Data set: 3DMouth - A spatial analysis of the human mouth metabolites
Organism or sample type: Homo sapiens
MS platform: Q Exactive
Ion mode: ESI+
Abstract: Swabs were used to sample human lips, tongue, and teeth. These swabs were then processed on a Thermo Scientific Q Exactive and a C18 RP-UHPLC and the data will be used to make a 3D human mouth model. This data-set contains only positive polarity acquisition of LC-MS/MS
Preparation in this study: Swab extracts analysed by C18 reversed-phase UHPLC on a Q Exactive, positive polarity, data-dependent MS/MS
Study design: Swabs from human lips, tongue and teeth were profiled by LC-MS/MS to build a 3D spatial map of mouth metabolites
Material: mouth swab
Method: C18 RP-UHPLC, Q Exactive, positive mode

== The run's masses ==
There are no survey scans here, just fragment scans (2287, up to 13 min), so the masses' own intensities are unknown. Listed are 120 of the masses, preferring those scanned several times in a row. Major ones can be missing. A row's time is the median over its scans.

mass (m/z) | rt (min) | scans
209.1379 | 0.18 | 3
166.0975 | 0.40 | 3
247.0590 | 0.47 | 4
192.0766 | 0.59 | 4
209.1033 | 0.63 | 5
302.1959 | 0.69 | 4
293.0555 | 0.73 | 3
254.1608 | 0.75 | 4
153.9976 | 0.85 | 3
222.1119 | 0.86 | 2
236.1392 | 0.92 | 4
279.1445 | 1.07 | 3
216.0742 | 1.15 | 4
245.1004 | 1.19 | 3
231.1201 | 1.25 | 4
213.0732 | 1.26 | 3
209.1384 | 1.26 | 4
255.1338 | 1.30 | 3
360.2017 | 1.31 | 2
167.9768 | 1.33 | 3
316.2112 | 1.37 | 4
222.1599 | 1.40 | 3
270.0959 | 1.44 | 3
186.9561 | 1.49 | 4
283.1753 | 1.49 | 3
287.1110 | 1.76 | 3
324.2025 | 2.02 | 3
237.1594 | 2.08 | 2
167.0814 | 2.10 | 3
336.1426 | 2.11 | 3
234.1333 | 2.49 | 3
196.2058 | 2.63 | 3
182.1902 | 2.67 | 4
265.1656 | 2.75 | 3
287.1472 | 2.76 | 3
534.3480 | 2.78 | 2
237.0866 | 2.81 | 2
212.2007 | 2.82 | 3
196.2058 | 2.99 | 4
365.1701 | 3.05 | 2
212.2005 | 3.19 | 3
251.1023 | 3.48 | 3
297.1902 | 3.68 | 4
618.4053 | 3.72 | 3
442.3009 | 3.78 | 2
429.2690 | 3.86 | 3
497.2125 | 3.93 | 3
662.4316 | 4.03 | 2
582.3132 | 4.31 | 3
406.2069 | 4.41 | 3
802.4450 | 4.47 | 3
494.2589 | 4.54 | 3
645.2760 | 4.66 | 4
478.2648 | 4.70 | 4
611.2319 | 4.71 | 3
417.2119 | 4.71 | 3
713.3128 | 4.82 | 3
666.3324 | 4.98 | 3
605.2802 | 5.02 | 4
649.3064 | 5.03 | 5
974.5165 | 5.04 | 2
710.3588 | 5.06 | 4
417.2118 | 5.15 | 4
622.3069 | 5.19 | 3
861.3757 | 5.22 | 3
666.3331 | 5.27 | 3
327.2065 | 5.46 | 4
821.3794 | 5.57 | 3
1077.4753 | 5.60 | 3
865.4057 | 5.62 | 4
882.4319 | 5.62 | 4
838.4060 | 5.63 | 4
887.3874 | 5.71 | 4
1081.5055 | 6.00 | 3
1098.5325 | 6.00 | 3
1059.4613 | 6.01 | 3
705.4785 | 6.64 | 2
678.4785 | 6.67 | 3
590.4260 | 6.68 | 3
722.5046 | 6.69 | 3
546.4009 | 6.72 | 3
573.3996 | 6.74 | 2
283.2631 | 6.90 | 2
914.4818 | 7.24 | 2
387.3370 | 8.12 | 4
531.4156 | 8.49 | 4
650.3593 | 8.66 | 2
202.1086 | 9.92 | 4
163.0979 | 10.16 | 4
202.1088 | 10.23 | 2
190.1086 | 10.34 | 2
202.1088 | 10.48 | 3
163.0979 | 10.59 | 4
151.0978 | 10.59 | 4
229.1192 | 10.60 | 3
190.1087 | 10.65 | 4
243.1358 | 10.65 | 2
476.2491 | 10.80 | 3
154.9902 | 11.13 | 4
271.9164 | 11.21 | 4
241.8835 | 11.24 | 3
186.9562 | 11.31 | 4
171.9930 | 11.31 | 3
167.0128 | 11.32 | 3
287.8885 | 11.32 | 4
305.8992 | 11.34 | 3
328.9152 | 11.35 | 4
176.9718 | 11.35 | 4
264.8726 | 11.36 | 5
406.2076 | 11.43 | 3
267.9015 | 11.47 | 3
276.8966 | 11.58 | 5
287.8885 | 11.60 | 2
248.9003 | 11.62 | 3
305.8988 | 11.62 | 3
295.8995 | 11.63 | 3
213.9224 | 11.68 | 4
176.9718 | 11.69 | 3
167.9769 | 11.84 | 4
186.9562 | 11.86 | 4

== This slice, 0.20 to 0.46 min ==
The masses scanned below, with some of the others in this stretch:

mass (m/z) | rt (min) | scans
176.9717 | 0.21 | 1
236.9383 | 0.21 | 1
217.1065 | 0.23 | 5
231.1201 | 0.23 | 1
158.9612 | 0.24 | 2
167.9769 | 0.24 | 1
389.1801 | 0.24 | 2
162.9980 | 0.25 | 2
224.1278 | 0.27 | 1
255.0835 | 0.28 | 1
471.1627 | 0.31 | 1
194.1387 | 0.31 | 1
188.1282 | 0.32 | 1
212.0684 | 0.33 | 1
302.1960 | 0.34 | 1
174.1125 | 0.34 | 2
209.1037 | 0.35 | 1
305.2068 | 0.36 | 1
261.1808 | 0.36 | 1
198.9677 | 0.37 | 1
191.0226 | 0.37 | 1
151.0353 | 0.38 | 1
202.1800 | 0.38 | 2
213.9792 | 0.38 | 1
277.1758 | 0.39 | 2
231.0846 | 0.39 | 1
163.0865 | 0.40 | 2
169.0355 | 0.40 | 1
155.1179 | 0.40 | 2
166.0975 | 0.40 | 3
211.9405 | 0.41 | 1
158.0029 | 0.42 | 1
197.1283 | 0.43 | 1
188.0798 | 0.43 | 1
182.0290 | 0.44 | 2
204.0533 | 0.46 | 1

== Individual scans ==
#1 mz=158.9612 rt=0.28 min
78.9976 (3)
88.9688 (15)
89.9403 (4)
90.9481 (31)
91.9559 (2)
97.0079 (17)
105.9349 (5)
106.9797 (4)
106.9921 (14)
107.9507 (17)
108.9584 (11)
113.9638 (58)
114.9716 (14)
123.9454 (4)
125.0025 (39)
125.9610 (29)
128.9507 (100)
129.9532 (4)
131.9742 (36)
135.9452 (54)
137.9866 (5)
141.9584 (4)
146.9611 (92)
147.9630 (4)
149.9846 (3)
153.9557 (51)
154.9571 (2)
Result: Reads as inorganic or metal-containing ion. Confidence 0.80.

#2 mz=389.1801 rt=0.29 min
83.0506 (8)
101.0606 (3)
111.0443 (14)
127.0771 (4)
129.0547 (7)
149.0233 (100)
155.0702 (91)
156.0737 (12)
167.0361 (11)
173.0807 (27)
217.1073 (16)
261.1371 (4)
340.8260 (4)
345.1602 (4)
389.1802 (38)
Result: Tentatively 1,4,7,14,17-pentaoxacyclotricosane-8,13,18,23-tetrone, O=C1CCCCC(=O)OCCOC(=O)CCCCC(=O)OCCOCCO1 (C18H28O9, [M+H]+). Confidence 0.65.
Ranked candidates for C18H28O9 [M+H]+: 1,4,7,14,17-pentaoxacyclotricosane-8,13,18,23-tetrone, O=C1CCCCC(=O)OCCOC(=O)CCCCC(=O)OCCOCCO1 (65%); none of these (35%)
Peaks: 83.0506 = C5H7O+; 111.0443 = C6H7O2+; 127.0771 = C7H11O2+; 129.0547 = C6H9O3+; 149.0233 = C8H5O3+; 167.0361 = C8H7O4+; 173.0807 = C8H13O4+; 217.1073 = C10H17O5+; 389.1802 = C18H29O9+ precursor

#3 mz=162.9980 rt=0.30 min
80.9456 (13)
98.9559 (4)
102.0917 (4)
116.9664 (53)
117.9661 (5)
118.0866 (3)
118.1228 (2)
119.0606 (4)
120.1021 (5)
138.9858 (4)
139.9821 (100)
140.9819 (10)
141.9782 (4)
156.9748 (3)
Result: Reads as inorganic or metal-containing ion. Confidence 0.80.

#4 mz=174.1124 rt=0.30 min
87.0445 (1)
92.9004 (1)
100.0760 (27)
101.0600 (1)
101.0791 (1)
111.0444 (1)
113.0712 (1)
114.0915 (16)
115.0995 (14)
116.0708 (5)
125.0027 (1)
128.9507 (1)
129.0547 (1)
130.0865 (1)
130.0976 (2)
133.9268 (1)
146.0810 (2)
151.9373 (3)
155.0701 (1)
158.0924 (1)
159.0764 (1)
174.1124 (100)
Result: Ion C8H16NO3+, likely [M+H]+ of C8H15NO3; structure open. Confidence 0.72.
Ranked candidates for C8H15NO3 [M+H]+: CC(=O)CC(C)NC(C)C(=O)O (13%); none of these (87%)
Peaks: 100.0760 = C5H10NO+ (C3H6O2 lost); 111.0444 = C6H7O2+; 114.0915 = C6H12NO+ (C2H4O2 lost); 116.0708 = C5H10NO2+ (C3H6O lost); 146.0810 = C6H12NO3+ (C2H4 lost); 174.1124 = C8H16NO3+ precursor

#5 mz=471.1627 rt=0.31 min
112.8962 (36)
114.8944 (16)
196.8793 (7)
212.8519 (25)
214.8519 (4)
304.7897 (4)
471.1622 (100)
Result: Composition C20H32KO10+; not identified further. This ion alone may not settle the call.

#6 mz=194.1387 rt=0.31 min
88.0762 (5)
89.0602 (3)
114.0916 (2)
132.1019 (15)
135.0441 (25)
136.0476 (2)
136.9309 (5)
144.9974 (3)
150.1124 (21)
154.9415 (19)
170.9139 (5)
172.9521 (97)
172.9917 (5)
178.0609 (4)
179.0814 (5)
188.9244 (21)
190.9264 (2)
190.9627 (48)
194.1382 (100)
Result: Ion C8H20NO4+, likely [M+H]+ of C8H19NO4; structure open. Much of the strong signal is not assigned to this ion.

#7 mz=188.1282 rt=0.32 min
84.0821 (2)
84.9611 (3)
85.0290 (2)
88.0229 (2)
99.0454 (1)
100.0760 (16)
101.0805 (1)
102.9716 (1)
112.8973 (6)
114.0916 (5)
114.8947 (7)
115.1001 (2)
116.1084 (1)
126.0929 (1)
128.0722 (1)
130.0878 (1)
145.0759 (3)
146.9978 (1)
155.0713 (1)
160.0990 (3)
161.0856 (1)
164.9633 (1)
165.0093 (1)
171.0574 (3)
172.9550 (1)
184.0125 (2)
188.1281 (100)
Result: Ion formula probably C9H18NO3+. Confidence 0.75.
Peaks: 84.0821 = C5H10N+; 85.0290 = C4H5O2+; 99.0454 = C5H7O2+ (C4H11NO lost); 100.0760 = C5H10NO+ (C4H8O2 lost); 114.0916 = C6H12NO+ (C3H6O2 lost); 116.1084 = C6H14NO+ (C3H4O2 lost); 126.0929 = C7H12NO+ (C2H6O2 lost); 128.0722 = C6H10NO2+ (C3H8O lost); 130.0878 = C6H12NO2+ (C3H6O lost); 160.0990 = C7H14NO3+ (C2H4 lost); 188.1281 = C9H18NO3+ precursor

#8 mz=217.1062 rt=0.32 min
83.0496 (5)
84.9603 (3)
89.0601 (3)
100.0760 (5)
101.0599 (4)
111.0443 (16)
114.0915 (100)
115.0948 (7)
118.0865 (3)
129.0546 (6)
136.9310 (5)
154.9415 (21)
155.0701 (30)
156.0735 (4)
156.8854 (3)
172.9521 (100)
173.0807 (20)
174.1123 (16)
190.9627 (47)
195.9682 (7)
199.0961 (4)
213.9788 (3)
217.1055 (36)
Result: Ion formula probably C10H17O5+. Much of the strong signal is not assigned to this ion.

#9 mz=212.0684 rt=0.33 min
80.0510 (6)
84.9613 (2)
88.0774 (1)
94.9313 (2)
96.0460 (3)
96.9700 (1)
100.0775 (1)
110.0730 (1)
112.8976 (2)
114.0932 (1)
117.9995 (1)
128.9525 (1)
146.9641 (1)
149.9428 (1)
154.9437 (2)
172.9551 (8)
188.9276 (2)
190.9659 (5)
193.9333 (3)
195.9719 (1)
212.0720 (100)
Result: Elutes with scan 4, and together they fit one molecule, C8H15NO3, as [M+H]+ there and [M+K]+ here. Without that clue: Losses from the precursor: H3PO4 to 114.0932. Fragments with one fitting formula: 114.0932 C6H12NO+, 100.0775 C5H10NO+, 96.0460 C5H6NO+, 88.0774 C4H10NO+, 80.0510 C5H6N+.

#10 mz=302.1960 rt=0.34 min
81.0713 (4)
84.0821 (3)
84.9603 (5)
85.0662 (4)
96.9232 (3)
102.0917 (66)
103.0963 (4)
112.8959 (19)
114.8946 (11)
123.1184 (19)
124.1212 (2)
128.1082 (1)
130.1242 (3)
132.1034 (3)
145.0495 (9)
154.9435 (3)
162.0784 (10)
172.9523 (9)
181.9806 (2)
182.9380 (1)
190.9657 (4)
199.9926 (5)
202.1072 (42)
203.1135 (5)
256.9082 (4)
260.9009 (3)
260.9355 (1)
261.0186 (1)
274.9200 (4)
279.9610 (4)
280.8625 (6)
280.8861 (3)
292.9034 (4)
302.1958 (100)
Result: Ion C15H28NO5+, likely [M+H]+ of C15H27NO5; structure open. Confidence 0.85.
Ranked candidates for C15H27NO5 [M+H]+: CC1(C)CC(O)CC(C)(C)N1CCOC(=O)CCC(=O)O (28%); none of these (72%)
Peaks: 81.0713 = C6H9+; 84.0821 = C5H10N+; 85.0662 = C5H9O+; 102.0917 = C5H12NO+; 123.1184 = C9H15+; 130.1242 = C7H16NO+; 132.1034 = C6H14NO2+; 145.0495 = C6H9O4+; 202.1072 = C9H16NO4+; 302.1958 = C15H28NO5+ precursor

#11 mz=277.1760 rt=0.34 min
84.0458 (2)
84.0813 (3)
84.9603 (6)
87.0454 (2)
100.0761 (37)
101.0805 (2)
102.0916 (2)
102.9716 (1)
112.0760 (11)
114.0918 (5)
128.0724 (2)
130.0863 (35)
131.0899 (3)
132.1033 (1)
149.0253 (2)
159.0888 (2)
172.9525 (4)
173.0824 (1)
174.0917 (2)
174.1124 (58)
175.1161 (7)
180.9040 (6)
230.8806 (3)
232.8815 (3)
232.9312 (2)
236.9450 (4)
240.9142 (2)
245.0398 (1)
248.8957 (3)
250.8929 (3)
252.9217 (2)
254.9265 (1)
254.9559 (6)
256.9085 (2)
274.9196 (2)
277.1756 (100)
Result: Ion C12H25N2O5+, likely [M+H]+ of C12H24N2O5; structure open. Confidence 0.90. Likely class: Oxazinanes.
Ranked candidates for C12H24N2O5 [M+H]+: [O-][N+]1(CCOCC[N+]2([O-])CCOCC2)CCOCC1 (in silico) (15%); 4-[2-(2-morpholin-4-yloxyethoxy)ethoxy]morpholine, C(CON1CCOCC1)OCCON1CCOCC1 (4%); none of these (81%)
Peaks: 84.0813 = C5H10N+; 100.0761 = C5H10NO+; 102.0916 = C5H12NO+; 112.0760 = C6H10NO+; 114.0918 = C6H12NO+; 130.0863 = C6H12NO2+; 174.1124 = C8H16NO3+; 277.1756 = C12H25N2O5+ precursor

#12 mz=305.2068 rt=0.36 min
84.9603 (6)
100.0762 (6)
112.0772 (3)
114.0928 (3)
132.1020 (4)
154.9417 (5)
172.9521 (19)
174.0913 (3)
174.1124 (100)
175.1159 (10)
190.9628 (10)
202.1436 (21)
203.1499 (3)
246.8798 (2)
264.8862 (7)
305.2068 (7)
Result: Ion formula probably C14H29N2O5+. Confidence 0.55.
Peaks: 100.0762 = C5H10NO+; 174.1124 = C8H16NO3+; 202.1436 = C10H20NO3+; 305.2068 = C14H29N2O5+ precursor

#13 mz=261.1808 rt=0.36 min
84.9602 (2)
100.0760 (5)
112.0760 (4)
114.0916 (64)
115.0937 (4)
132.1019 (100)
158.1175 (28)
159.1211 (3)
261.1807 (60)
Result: Ion formula probably C12H25N2O4+. Confidence 0.85.
Peaks: 100.0760 = C5H10NO+; 114.0916 = C6H12NO+; 132.1019 = C6H14NO2+; 158.1175 = C8H16NO2+; 261.1807 = C12H25N2O4+ precursor

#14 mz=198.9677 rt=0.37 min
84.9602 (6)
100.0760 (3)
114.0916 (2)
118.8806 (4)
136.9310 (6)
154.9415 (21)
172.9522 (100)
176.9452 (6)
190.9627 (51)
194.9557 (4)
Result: Reads as inorganic or metal-containing ion. Confidence 0.80.

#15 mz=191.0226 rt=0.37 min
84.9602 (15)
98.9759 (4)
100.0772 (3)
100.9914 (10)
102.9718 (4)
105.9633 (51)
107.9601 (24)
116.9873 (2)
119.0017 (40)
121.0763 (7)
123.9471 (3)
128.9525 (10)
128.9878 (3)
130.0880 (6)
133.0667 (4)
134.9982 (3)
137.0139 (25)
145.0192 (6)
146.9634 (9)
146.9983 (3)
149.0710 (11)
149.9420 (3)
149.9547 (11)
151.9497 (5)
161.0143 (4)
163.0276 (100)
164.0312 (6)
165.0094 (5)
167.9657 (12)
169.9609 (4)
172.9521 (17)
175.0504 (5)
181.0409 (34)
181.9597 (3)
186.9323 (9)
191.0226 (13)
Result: Probably not a sample metabolite as such: calcium adduct ion, CaC6H10NO2Na+. Confidence 0.70.

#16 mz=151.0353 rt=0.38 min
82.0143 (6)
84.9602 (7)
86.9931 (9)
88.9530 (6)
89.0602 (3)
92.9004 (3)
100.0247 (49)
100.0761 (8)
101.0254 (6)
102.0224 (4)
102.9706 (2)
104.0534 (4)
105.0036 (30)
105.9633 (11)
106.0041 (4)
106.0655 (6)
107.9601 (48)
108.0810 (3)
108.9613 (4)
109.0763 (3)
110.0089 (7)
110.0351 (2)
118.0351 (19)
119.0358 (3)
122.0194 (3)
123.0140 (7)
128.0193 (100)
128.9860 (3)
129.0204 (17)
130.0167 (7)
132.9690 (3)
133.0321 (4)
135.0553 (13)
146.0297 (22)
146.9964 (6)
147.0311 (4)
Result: Probably not a sample metabolite as such: magnesium adduct ion, MgC5H7N2O2+. Confidence 0.79.

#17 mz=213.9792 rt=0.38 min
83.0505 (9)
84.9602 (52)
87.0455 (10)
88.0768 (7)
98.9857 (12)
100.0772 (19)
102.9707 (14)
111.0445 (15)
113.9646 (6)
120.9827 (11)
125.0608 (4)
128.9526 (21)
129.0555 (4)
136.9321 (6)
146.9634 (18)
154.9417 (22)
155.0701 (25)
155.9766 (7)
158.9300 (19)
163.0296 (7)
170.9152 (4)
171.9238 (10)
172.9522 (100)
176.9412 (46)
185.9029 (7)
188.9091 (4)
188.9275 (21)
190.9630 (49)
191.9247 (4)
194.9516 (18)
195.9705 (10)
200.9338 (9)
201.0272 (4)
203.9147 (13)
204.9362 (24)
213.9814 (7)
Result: Reads as inorganic or metal-containing ion. Confidence 0.80.

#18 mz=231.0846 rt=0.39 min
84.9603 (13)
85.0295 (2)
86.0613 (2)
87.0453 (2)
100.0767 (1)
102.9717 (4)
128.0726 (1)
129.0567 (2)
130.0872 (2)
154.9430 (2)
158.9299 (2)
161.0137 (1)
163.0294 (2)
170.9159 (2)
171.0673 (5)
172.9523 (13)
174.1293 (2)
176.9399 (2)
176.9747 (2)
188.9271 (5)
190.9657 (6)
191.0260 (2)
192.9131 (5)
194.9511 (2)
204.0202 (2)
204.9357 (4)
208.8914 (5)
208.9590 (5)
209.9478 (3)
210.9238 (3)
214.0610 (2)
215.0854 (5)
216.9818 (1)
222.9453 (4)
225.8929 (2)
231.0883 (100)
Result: Composition C9H12N4NaO2+; not identified further. This ion alone may not settle the call.

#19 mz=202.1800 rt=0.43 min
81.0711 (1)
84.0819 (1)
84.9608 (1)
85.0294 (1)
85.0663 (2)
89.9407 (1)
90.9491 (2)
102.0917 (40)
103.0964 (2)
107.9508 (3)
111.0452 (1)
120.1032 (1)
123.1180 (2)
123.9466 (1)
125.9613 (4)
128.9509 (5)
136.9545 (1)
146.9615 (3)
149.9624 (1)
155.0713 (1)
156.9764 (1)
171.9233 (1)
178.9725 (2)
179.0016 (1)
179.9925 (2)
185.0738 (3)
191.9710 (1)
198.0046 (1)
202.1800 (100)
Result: Composition C11H24NO2+; not identified further. A better scan would help confirm this. Confidence 0.98.
Ranked candidates for C11H23NO2 [M+H]+: 4-Hydroxy-1-(2-hydroxyethyl)-2,2,6,6-tetramethylpiperidine, CC1(C)CC(O)CC(C)(C)N1CCO (10%); none of these (90%)
Peaks: 85.0663 = C5H9O+; 102.0917 = C5H12NO+; 202.1800 = C11H24NO2+ precursor

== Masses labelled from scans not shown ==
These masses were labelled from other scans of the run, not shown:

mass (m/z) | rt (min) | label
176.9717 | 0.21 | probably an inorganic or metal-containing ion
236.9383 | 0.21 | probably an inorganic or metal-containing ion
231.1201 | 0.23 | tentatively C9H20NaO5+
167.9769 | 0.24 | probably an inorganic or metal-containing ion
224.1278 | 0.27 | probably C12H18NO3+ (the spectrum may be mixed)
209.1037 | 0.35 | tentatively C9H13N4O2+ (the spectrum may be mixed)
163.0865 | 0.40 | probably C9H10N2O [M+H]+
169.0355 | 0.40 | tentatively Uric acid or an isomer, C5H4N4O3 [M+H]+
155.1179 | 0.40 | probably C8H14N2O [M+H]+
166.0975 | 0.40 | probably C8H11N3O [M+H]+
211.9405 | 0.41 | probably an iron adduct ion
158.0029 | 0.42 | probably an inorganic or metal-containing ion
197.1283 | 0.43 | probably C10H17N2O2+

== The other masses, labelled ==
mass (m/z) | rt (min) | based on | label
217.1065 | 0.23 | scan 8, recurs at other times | tentatively C10H17O5+ (the spectrum may be mixed) (perhaps background, or a peak's tail)
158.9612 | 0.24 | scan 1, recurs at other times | probably an inorganic or metal-containing ion (perhaps background, or a peak's tail)
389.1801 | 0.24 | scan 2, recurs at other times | tentatively 1,4,7,14,17-pentaoxacyclotricosane-8,13,18,23-tetrone, C18H28O9 [M+H]+, usually a lab contaminant (perhaps background, or a peak's tail)
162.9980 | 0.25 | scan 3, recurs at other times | probably an inorganic or metal-containing ion (perhaps background, or a peak's tail)
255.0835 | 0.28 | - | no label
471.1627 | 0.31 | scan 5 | probably C20H32KO10+
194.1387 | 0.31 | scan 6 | probably C8H19NO4 [M+H]+ (the spectrum may be mixed)
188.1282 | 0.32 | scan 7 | tentatively C9H18NO3+
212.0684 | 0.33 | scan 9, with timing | probably [M+K]+ of the molecule that gives 174.1125 (C8H15NO3)
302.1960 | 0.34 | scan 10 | probably C15H27NO5 [M+H]+
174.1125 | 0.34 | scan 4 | probably C8H15NO3 [M+H]+
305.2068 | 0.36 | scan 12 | tentatively C14H29N2O5+
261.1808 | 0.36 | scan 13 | tentatively C12H25N2O4+
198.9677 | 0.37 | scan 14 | probably an inorganic or metal-containing ion
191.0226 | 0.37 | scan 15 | probably a calcium adduct ion
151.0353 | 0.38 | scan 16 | probably a magnesium adduct ion
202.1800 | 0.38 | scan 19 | probably C11H24NO2+
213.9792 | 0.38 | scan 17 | probably an inorganic or metal-containing ion
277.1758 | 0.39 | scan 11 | probably C12H24N2O5 [M+H]+
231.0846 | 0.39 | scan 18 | probably C9H12N4NaO2+
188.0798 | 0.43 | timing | probably [M+Na]+ of the molecule that gives 166.0975 (C8H11N3O)
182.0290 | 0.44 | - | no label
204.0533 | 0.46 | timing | probably [M+K]+ of the molecule that gives 166.0975 (C8H11N3O)

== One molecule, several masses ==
- At 0.34 min, 2 masses probably come from one molecule, C8H15NO3: 174.1125 [M+H]+ and 212.0684 [M+K]+.
- At 0.40 min, 3 masses probably come from one molecule, C8H11N3O: 166.0975 [M+H]+, 188.0798 [M+Na]+ and 204.0533 [M+K]+.